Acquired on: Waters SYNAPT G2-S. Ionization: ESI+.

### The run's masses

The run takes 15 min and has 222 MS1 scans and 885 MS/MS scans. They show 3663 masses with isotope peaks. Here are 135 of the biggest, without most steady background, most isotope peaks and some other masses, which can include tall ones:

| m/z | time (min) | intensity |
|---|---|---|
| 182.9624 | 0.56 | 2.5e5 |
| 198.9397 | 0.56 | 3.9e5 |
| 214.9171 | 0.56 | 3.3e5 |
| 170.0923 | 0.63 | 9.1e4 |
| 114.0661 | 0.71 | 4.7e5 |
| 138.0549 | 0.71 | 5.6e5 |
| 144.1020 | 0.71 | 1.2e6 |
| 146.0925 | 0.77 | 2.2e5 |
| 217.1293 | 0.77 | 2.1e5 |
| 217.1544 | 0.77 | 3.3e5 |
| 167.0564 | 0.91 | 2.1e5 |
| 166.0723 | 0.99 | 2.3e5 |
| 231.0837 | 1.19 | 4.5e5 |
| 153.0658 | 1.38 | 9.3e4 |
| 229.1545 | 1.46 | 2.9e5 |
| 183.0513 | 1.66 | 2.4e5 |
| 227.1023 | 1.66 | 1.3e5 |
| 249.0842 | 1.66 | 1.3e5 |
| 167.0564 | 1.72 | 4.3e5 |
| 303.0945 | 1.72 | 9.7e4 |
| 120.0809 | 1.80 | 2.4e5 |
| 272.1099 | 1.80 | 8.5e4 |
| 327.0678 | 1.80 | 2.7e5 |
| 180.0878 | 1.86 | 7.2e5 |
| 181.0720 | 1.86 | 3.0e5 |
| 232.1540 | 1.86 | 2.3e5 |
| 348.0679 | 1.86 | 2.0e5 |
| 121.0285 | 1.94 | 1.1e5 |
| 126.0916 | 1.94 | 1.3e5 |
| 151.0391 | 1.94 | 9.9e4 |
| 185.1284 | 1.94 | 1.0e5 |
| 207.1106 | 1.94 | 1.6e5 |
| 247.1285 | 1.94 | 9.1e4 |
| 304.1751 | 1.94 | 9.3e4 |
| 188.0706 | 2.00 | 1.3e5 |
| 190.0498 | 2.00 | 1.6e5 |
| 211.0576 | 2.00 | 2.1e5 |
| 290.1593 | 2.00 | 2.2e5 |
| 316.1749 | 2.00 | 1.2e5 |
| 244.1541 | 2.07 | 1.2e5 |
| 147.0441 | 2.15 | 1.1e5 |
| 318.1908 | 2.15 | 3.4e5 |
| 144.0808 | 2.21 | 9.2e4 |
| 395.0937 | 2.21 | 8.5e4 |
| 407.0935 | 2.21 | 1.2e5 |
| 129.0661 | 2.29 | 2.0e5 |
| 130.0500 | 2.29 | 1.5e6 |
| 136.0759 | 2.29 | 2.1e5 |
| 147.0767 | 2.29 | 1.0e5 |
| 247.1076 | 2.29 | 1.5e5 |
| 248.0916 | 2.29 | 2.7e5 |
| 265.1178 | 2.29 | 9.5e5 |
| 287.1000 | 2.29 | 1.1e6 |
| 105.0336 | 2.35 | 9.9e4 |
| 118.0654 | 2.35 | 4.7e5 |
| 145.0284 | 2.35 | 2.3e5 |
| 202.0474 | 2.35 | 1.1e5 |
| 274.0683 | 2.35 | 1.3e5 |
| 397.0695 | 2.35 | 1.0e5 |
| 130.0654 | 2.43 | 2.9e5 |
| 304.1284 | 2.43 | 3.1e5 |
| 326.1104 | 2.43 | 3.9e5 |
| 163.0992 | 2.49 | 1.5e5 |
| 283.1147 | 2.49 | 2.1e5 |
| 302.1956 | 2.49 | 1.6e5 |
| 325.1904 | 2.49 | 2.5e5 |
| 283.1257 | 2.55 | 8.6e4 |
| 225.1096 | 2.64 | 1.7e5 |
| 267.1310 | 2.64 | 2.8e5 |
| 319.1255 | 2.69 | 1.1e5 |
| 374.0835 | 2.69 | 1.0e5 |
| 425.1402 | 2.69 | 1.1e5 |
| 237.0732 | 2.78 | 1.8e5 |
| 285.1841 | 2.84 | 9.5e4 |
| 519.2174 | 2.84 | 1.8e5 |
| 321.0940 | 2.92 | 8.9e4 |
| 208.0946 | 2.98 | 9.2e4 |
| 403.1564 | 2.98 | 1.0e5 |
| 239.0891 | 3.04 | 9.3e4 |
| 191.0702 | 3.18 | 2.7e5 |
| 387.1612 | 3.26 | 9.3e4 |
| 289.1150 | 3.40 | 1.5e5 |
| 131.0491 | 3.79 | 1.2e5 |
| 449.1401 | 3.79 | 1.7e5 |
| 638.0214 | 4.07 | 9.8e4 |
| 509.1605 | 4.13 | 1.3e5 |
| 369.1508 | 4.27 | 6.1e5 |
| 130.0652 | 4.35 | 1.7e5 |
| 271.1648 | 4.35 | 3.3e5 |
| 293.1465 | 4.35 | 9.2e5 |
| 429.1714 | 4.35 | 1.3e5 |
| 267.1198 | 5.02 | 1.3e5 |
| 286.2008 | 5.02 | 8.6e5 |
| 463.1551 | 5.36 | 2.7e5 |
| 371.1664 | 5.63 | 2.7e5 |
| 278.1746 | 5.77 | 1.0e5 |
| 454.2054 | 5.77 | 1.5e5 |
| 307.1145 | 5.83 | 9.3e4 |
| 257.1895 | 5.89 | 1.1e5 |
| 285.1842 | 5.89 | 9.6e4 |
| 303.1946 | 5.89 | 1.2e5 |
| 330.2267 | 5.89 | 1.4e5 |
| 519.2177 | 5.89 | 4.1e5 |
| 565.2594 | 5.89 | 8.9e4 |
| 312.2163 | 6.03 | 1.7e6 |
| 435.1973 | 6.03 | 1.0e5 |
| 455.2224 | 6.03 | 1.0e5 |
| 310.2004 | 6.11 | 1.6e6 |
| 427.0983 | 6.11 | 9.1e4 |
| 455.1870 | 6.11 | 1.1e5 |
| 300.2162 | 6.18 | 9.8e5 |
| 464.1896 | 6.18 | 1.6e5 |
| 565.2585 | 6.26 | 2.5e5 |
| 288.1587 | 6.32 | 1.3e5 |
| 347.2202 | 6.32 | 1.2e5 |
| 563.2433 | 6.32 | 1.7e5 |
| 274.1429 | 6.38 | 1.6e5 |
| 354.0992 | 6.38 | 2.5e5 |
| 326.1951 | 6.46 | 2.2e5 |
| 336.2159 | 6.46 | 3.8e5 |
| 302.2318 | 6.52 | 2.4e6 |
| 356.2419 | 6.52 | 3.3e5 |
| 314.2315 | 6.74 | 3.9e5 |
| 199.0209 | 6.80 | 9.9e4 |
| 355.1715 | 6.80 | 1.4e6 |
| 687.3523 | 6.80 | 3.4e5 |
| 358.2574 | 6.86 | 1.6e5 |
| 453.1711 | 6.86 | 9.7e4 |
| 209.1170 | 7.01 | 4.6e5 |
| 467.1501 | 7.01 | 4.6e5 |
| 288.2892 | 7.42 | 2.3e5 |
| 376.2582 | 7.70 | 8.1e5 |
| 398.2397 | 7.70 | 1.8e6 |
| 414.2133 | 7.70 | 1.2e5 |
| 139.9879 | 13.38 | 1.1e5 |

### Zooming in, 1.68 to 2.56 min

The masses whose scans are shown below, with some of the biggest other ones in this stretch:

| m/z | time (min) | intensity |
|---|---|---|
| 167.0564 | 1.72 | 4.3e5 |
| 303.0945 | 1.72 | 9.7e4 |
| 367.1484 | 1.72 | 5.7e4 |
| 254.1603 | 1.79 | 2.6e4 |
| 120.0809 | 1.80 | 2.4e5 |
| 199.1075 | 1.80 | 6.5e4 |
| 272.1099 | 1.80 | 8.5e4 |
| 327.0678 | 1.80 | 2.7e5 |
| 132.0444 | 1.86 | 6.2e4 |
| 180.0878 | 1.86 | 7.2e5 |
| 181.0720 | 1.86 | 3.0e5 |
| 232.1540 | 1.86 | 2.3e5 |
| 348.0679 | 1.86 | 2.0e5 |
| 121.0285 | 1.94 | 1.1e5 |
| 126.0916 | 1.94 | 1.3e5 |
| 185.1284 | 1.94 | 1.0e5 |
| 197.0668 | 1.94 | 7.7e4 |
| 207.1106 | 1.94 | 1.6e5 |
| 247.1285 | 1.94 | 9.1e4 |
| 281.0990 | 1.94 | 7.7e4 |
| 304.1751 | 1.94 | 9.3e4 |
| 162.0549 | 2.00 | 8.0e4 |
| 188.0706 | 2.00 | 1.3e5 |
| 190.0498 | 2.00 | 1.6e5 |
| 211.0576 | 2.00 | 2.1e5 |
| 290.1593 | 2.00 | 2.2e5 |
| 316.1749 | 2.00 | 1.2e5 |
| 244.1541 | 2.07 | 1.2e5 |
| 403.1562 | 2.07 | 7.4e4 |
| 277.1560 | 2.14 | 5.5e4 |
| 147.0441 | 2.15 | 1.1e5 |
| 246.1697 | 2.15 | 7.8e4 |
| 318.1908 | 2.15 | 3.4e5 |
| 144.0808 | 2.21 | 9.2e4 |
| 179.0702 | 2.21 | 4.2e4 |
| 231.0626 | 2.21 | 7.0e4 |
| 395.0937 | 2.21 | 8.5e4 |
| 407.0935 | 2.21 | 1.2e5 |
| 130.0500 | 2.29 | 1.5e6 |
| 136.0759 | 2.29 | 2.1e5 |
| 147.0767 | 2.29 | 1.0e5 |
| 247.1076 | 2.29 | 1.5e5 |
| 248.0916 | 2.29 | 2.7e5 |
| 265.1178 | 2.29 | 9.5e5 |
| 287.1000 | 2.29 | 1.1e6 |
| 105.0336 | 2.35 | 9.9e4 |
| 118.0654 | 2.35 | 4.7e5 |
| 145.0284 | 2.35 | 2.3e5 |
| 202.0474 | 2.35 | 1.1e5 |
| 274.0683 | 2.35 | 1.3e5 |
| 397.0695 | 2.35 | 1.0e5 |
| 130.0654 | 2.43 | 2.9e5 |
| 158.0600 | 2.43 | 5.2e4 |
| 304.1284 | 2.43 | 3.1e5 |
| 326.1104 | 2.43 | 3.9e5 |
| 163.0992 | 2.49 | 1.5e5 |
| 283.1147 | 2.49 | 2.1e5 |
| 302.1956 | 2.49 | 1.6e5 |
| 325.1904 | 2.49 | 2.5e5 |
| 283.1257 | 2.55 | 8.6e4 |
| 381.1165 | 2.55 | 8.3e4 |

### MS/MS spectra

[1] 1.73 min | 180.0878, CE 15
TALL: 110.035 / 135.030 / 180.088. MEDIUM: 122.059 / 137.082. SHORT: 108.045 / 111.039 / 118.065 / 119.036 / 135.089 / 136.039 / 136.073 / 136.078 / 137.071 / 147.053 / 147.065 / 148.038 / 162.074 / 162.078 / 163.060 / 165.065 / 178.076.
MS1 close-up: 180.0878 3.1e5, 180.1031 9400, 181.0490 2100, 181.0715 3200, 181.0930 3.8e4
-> C7H10N5O+; most likely C7H9N5O as [M+H]+. No structure assigned. (p = 0.95). Class: Imidazopyrimidines.
Chance of each structure for C7H9N5O [M+H]+:
  CN(C)c1nc2nc[nH]c2c(=O)[nH]1: 32%
  other: 68%
Peak assignments:
  180.088 = C7H10N5O+ (precursor)
  162.078 = C7H8N5+ loss of H2O
  137.082 = C6H9N4+ loss of HNCO
  135.030 = C5H3N4O+ loss of C2H7N
  110.035 = C4H4N3O+ loss of C3H6N2

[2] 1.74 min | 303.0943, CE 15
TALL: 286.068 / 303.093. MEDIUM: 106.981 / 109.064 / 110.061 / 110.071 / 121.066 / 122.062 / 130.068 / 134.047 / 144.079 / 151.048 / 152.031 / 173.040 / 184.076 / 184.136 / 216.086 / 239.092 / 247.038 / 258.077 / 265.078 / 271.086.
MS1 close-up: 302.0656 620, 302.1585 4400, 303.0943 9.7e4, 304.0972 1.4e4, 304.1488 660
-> Precursor loses NH3 to 286.068. Fragments with one fitting formula: 110.061 C6H8NO+. No confident formula. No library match.

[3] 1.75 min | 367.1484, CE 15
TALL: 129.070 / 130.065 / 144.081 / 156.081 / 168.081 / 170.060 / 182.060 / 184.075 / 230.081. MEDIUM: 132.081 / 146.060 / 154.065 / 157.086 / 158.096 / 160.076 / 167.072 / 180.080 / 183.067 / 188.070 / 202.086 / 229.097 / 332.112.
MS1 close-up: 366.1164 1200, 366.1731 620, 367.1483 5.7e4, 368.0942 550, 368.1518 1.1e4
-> C17H22N2O7, [M+H]+: 1-beta-D-Glucopyranosyl-L-tryptophan or an isomer (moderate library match). NC(Cc1cn(C2OC(CO)C(O)C(O)C2O)c2ccccc12)C(=O)O. Class: Nucleoside and nucleotide analogues.
Peak assignments:
  332.112 = C17H18NO6+ loss of H2O + NH3
  230.081 = C13H12NO3+
  229.097 = C13H13N2O2+
  202.086 = C12H12NO2+
  188.070 = C11H10NO2+
  184.075 = C12H10NO+
  182.060 = C12H8NO+
  180.080 = C13H10N+
  170.060 = C11H8NO+
  168.081 = C12H10N+
  160.076 = C10H10NO+
  158.096 = C11H12N+
  156.081 = C11H10N+
  146.060 = C9H8NO+
  144.081 = C10H10N+
  132.081 = C9H10N+
  130.065 = C9H8N+
  129.070 = C10H9+

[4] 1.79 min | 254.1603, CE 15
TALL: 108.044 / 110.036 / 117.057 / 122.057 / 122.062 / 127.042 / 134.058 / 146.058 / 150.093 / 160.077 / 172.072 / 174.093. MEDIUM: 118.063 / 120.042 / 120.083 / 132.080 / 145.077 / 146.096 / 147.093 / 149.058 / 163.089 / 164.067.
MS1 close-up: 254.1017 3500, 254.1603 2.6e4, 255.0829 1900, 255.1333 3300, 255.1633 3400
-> [M+H]+ of C11H19N5O2; a weak lead is Verpacamide A, NC(N)=NCCCC1NC(=O)C2CCCN2C1=O or something close to it. (p = 0.62). Class: Carboxylic acids and derivatives. A better scan would help confirm this.
Peak assignments:
  150.093 = C9H12NO+
  147.093 = C9H11N2+
  145.077 = C9H9N2+
  132.080 = C9H10N+
  110.036 = C4H4N3O+
  108.044 = C6H6NO+

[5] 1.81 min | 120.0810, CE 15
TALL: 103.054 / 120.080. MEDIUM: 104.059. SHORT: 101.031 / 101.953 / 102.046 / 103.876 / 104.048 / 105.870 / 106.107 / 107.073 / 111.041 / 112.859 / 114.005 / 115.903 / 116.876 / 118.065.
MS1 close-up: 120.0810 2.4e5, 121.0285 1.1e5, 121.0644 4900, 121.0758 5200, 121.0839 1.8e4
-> Tentative composition C8H10N+. Possibly formed in the source. (p = 0.72).
Peak assignments:
  120.080 = C8H10N+ (precursor)
  103.054 = C8H7+ loss of NH3

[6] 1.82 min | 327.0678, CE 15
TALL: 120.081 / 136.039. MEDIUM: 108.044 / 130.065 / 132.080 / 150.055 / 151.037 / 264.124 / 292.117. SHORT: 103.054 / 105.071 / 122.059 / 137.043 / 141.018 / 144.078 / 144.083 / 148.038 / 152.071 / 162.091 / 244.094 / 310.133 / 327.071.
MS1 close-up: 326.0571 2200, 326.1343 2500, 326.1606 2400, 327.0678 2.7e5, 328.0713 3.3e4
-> Precursor loses C6H8O6 to 151.037. Fragments with one fitting formula: 120.081 C8H10N+, 103.054 C8H7+. Often a marker: 120.081 (phenylalanine immonium); isomers are possible. Candidate ion formulas, none certain: C10H19N2O6S2+, score 0.15; C12H16N4O3PS+, score 0.09. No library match.

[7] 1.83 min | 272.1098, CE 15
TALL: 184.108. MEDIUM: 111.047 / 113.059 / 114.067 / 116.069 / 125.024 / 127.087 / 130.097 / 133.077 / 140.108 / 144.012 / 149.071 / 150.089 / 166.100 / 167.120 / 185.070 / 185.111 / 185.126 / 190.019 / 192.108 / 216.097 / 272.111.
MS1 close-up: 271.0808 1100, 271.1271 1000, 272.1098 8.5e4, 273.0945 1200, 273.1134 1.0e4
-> Fragments with one fitting formula: 167.120 C9H15N2O+. No confident formula. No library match.

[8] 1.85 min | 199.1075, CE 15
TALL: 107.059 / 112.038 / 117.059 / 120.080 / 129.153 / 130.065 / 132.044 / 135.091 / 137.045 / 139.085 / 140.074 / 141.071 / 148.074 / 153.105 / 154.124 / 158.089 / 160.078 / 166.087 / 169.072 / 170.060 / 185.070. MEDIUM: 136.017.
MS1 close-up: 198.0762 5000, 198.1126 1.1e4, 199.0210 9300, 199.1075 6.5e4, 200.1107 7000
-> The ion is C9H15N2O3+. A better scan would help confirm this. Much of the strong signal is not assigned to this ion.

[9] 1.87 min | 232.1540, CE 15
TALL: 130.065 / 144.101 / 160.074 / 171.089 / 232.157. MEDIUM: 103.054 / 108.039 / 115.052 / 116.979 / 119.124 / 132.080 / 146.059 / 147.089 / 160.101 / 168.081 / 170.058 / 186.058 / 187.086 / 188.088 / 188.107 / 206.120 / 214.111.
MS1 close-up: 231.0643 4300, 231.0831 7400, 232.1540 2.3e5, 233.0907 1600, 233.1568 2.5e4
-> Tentative composition C11H22NO4+. A better scan would help confirm this. Much of the strong signal is not assigned to this ion.

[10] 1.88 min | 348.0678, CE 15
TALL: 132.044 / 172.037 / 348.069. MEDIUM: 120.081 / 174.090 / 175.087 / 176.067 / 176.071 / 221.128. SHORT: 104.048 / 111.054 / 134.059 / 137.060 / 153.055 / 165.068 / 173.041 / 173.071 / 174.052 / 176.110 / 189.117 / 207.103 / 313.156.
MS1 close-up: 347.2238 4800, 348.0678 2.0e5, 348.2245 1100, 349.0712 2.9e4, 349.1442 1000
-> C14H15NNaO8+; most likely C14H15NO8 as [M+Na]+. No structure assigned. (p = 0.72). Class: Organooxygen compounds. A better scan would help confirm this.
Peak assignments:
  348.069 = C14H15NNaO8+ (precursor)
  207.103 = C12H15O3+
  176.071 = C10H10NO2+
  176.067 = C8H11NNaO2+
  174.052 = C8H9NNaO2+
  172.037 = C8H7NNaO2+
  153.055 = C8H9O3+
  137.060 = C8H9O2+
  134.059 = C6H9NNaO+
  132.044 = C8H6NO+
  120.081 = C8H10N+
  104.048 = C5H7NNa+

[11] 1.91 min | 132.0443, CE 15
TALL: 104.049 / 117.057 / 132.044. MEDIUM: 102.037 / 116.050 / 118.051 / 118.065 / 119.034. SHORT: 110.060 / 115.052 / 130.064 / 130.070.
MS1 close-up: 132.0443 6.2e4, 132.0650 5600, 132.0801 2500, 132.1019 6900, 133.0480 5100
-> Appears at about the same time as scan 10, whose fragments include this mass, so it may be a piece formed before the scan. From this scan alone: Precursor loses CO to 104.049. Fragments with one fitting formula: 116.050 C8H6N+. No confident formula. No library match.

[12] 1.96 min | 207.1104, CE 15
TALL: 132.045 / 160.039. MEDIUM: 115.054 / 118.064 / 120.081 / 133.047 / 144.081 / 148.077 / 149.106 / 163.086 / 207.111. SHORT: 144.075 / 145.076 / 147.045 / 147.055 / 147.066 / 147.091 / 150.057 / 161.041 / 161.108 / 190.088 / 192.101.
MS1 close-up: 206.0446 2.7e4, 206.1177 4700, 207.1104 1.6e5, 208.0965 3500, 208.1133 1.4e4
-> The ion is C9H16N2NaO2+. Another ion of the same compound would help confirm this. Much of the strong signal is not assigned to this ion.

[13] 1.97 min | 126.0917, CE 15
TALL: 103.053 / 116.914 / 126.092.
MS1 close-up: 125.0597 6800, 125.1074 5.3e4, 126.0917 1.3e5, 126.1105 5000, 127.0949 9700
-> Tentative composition C7H12NO+. A better scan would help confirm this.

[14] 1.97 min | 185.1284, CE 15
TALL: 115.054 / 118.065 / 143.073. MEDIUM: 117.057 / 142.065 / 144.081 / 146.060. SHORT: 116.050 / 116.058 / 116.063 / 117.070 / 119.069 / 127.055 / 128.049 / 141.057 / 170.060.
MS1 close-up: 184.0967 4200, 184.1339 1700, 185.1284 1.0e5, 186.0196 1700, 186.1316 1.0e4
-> Tentative composition C9H17N2O2+. Much of the strong signal is not assigned to this ion.

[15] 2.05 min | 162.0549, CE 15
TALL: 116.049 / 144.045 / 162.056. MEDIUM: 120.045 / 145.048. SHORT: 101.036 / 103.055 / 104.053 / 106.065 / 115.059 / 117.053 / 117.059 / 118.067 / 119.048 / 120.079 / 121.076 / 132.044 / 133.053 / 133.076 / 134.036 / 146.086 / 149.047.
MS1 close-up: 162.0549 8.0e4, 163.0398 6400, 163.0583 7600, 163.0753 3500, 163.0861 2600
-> The ion is C9H8NO2+. Possibly formed in the source. (p = 1.00).
Peak assignments:
  162.056 = C9H8NO2+ (precursor)
  144.045 = C9H6NO+ loss of H2O
  120.045 = C7H6NO+ loss of C2H2O
  116.049 = C8H6N+ loss of CH2O2
  103.055 = C8H7+ loss of CHNO2

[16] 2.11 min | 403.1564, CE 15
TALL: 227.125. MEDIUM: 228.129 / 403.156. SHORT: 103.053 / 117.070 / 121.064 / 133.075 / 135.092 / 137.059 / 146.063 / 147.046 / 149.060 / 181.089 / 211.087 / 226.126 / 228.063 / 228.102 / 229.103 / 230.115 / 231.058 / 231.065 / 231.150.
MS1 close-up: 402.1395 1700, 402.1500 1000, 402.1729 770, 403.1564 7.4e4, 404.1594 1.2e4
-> Tentative composition C16H28NaO10+. Another ion of the same compound would help confirm this. (p = 0.77).
Peak assignments:
  403.156 = C16H28NaO10+ (precursor)
  231.065 = C13H11O4+
  229.103 = C9H18NaO5+
  227.125 = C10H20NaO4+
  149.060 = C9H9O2+

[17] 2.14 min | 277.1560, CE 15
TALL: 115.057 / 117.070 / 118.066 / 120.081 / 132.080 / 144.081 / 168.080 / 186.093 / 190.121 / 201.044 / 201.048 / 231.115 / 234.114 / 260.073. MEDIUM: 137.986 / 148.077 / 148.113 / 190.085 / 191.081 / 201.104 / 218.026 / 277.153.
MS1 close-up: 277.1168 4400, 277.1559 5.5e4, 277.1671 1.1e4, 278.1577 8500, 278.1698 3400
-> Precursor loses C2H6O to 231.115, C3H9NO2 to 186.093, C5H7NO3 to 148.113. Fragments with one fitting formula: 148.113 C10H14N+, 144.081 C10H10N+, 120.081 C8H10N+, 118.066 C8H8N+, 117.070 C9H9+. Often a marker: 120.081 (phenylalanine immonium); isomers are possible. No confident formula. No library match.

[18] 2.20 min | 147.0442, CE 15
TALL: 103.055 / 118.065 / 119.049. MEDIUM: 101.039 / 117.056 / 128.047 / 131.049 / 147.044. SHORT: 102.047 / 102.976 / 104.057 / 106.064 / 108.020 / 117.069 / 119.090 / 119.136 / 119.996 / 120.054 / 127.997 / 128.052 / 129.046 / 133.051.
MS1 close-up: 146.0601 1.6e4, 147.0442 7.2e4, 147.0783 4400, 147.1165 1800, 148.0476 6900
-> The ion is C9H7O2+. (p = 0.96).
Peak assignments:
  147.044 = C9H7O2+ (precursor)
  119.049 = C8H7O+ loss of CO
  103.055 = C8H7+ loss of CO2
  101.039 = C8H5+ loss of CH2O2

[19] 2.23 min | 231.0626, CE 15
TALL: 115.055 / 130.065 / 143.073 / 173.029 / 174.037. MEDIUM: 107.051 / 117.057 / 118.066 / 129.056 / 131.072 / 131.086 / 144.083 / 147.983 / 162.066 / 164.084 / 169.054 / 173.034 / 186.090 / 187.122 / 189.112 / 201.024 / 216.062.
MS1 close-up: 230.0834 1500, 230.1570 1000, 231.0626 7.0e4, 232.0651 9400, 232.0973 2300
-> Fragments with one fitting formula: 131.086 C10H11+, 115.055 C9H7+. No confident formula. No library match.

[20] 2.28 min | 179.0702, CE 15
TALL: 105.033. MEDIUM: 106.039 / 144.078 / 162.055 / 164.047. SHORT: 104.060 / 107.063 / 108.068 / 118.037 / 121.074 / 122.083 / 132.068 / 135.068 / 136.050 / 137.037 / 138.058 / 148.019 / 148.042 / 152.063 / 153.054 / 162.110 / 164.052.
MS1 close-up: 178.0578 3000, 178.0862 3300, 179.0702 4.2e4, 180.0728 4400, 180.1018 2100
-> Tentative composition C10H11O3+. (p = 0.73).
Chance of each structure for C10H10O3 [M+H]+:
  Ethyl benzoylformate, CCOC(=O)C(=O)c1ccccc1: 7%
  Methyl 4-acetylbenzoate, COC(=O)c1ccc(C(C)=O)cc1: 3%
  other: 90%
Peak assignments:
  153.054 = C8H9O3+ loss of C2H2
  105.033 = C7H5O+ loss of C3H6O2

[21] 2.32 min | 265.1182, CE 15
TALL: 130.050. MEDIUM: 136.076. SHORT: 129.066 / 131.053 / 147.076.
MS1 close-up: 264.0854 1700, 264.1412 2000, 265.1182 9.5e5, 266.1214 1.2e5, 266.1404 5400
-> Best structure, with high confidence: Phenylacetylglutamine, NC(=O)CCC(NC(=O)Cc1ccccc1)C(=O)O (C13H16N2O4, [M+H]+). (p = 0.94). Class: Carboxylic acids and derivatives.
Chance of each structure for C13H16N2O4 [M+H]+:
  Phenylacetylglutamine, NC(=O)CCC(NC(=O)Cc1ccccc1)C(=O)O: 94%
  other: 6%
Peak assignments:
  136.076 = C8H10NO+ (*NC(=O)Cc1ccccc1)
  130.050 = C5H8NO3+ (*C(CCC(N)=O)C(=O)O)
  129.066 = C5H9N2O2+

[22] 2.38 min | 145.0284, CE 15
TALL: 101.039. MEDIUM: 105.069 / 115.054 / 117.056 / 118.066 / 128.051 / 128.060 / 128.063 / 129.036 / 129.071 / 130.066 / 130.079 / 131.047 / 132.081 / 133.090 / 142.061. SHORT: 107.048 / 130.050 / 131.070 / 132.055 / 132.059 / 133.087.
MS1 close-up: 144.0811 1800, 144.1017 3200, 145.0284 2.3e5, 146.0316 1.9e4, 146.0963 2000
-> Tentative composition C9H5O2+. Possibly formed in the source. Much of the strong signal is not assigned to this ion.

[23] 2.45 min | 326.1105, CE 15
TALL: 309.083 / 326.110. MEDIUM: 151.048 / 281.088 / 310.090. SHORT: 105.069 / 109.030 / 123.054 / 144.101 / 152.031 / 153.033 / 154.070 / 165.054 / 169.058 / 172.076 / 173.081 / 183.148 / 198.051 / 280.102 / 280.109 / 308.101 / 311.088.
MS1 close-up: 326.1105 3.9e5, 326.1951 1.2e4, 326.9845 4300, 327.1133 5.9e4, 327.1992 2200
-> [M+Na]+ of C15H17N3O4, probably indol-3-ylacetylglutamine, NC(=O)CCC(NC(=O)Cc1c[nH]c2ccccc12)C(=O)O. (p = 0.70). Class: Carboxylic acids and derivatives. A better scan would help confirm this.
Chance of each structure for C15H17N3O4 [M+Na]+:
  indol-3-ylacetylglutamine, NC(=O)CCC(NC(=O)Cc1c[nH]c2ccccc12)C(=O)O: 70%
  NC(=O)CCC(NC(=O)Cc1cc2ccccc2[nH]1)C(=O)O: 3%
  other: 27%
Peak assignments:
  326.110 = C15H17N3NaO4+ (precursor)
  309.083 = C15H14N2NaO4+ loss of NH3
  308.101 = C15H15N3NaO3+ loss of H2O
  281.088 = C14H14N2NaO3+ loss of CH3NO
  198.051 = C7H8N3O4+
  173.081 = C8H13O4+
  172.076 = C11H10NO+
  169.058 = C5H10N2NaO3+
  165.054 = C9H9O3+
  152.031 = C5H7NNaO3+
  151.048 = C5H8N2NaO2+
  144.101 = C7H14NO2+
  109.030 = C6H5O2+
  105.069 = C8H9+

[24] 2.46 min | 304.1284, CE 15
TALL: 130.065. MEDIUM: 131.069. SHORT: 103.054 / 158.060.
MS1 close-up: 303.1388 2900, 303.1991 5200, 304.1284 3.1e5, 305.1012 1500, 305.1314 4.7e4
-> Elutes with scan 23, and together they fit one molecule, C15H17N3O4, as [M+Na]+ there and [M+H]+ here. The ion is then C15H18N3O4+.
Chance of each structure for C15H17N3O4 [M+H]+:
  indol-3-ylacetylglutamine, NC(=O)CCC(NC(=O)Cc1c[nH]c2ccccc12)C(=O)O: 21%
  NC(=O)C(CCC(=O)O)NC(=O)Cc1c[nH]c2ccccc12 (in silico): 3%
  other: 76%
Peak assignments:
  130.065 = C9H8N+
  103.054 = C8H7+

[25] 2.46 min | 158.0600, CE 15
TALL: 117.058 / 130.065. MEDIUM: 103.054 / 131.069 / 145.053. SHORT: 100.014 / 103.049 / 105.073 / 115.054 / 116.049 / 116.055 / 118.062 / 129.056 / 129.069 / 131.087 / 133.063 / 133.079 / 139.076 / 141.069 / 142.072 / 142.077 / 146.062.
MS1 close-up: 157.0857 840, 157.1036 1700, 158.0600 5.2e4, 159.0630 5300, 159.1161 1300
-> The ion is C10H8NO+. (p = 0.98).
Peak assignments:
  130.065 = C9H8N+ loss of CO
  116.049 = C8H6N+ loss of C2H2O
  115.054 = C9H7+ loss of HNCO
  103.054 = C8H7+ loss of C2HNO

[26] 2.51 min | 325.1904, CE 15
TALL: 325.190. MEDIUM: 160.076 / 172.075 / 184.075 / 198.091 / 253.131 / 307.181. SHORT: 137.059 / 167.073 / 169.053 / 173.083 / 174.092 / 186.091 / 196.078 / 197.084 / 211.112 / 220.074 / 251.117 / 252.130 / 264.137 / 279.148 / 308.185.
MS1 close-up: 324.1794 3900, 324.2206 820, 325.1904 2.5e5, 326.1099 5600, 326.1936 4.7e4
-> Tentative: Quinidine (C20H24N2O2, [M+H]+), C=CC1CN2CCC1CC2C(O)c1ccnc2ccc(OC)cc12, or a close isomer.
Peak assignments:
  325.190 = C20H25N2O2+ (precursor)
  307.181 = C20H23N2O+ loss of H2O
  279.148 = C18H19N2O+ loss of C2H6O
  264.137 = C18H18NO+ loss of C2H7NO
  251.117 = C16H15N2O+ loss of C4H10O
  198.091 = C13H12NO+
  186.091 = C12H12NO+
  184.075 = C12H10NO+
  174.092 = C11H12NO+
  172.075 = C11H10NO+
  160.076 = C10H10NO+

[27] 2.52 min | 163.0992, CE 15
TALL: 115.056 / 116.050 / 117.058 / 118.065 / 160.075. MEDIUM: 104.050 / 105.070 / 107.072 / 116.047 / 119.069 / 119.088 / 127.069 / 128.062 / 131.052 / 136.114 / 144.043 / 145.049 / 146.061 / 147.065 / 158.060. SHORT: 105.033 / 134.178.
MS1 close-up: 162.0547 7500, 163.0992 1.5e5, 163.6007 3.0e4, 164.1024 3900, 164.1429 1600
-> Precursor loses H2O + NH3 to 128.062, C2H6O to 117.058. Fragments with one fitting formula: 116.050 C8H6N+, 105.070 C8H9+, 104.050 C7H6N+. No confident formula. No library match.

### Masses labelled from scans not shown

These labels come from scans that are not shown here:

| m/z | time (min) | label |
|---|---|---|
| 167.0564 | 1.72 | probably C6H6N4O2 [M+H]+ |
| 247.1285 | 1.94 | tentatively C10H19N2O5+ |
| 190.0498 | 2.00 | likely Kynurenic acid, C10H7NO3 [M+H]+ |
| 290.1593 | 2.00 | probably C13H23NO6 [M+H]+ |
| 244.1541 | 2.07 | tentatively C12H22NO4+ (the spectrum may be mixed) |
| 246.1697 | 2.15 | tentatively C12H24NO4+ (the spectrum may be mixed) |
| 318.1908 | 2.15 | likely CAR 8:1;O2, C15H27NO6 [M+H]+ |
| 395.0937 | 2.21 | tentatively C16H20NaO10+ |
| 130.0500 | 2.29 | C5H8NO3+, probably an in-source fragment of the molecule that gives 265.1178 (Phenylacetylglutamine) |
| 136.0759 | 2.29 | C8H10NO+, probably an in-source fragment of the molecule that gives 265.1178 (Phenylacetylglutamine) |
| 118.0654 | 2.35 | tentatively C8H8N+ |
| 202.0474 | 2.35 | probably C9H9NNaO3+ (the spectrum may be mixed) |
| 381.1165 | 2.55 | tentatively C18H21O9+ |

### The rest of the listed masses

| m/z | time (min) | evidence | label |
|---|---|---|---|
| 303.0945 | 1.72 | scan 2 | not assigned |
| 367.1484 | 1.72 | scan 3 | tentatively 1-beta-D-Glucopyranosyl-L-tryptophan or an isomer, C17H22N2O7 [M+H]+ |
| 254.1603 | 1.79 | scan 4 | tentatively Verpacamide A or an isomer, C11H19N5O2 [M+H]+ |
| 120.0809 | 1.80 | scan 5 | tentatively C8H10N+ |
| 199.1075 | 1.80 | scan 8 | probably C9H15N2O3+ (the spectrum may be mixed) |
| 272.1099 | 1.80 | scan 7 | not assigned |
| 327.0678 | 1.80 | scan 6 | not assigned |
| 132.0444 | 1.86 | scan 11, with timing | probably an in-source fragment of the molecule that gives 199.1075 (C9H15N2O3+) |
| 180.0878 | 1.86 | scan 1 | probably C7H9N5O [M+H]+ |
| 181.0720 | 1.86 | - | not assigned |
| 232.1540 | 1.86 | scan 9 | tentatively C11H22NO4+ (the spectrum may be mixed) |
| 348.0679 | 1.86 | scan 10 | probably C14H15NO8 [M+Na]+ |
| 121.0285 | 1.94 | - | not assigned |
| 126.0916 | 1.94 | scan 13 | tentatively C7H12NO+ |
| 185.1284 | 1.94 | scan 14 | tentatively C9H17N2O2+ (the spectrum may be mixed) |
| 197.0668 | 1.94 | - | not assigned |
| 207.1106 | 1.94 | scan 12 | probably C9H16N2NaO2+ (the spectrum may be mixed) |
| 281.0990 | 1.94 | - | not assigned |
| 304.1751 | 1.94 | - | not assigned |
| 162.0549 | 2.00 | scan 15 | C9H8NO2+ |
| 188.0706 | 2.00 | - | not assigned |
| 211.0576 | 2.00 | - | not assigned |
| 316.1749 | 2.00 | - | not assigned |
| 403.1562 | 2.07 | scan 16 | tentatively C16H28NaO10+ |
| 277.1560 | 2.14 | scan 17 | not assigned |
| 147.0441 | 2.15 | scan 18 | C9H7O2+ |
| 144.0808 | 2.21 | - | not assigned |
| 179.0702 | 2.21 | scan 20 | tentatively C10H11O3+ |
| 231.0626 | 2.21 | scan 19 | not assigned |
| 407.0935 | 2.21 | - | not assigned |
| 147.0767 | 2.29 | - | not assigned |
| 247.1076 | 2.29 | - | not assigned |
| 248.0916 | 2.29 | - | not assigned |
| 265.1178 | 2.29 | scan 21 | Phenylacetylglutamine, C13H16N2O4 [M+H]+ |
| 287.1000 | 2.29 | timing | probably [M+Na]+ of the molecule that gives 265.1178 (Phenylacetylglutamine) |
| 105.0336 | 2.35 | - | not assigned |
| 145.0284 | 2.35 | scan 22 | tentatively C9H5O2+ (the spectrum may be mixed) |
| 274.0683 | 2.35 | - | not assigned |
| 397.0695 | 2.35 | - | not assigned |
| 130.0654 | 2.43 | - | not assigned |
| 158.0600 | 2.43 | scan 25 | C10H8NO+ |
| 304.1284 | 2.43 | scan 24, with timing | probably [M+H]+ of the molecule that gives 326.1104 (likely indol-3-ylacetylglutamine) |
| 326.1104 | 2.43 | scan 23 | likely indol-3-ylacetylglutamine, C15H17N3O4 [M+Na]+ |
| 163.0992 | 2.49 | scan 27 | not assigned |
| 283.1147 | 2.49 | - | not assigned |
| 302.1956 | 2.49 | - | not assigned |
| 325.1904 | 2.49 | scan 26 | tentatively Quinidine or an isomer, C20H24N2O2 [M+H]+ |
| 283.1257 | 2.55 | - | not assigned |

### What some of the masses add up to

- At 2.29 min, 4 masses probably come from one molecule, Phenylacetylglutamine (C13H16N2O4): 265.1178 [M+H]+, 287.1000 [M+Na]+, 130.0500 fragment and 136.0759 fragment.
- At 2.43 min, 2 masses probably come from one molecule, likely indol-3-ylacetylglutamine (C15H17N3O4): 326.1104 [M+Na]+ and 304.1284 [M+H]+.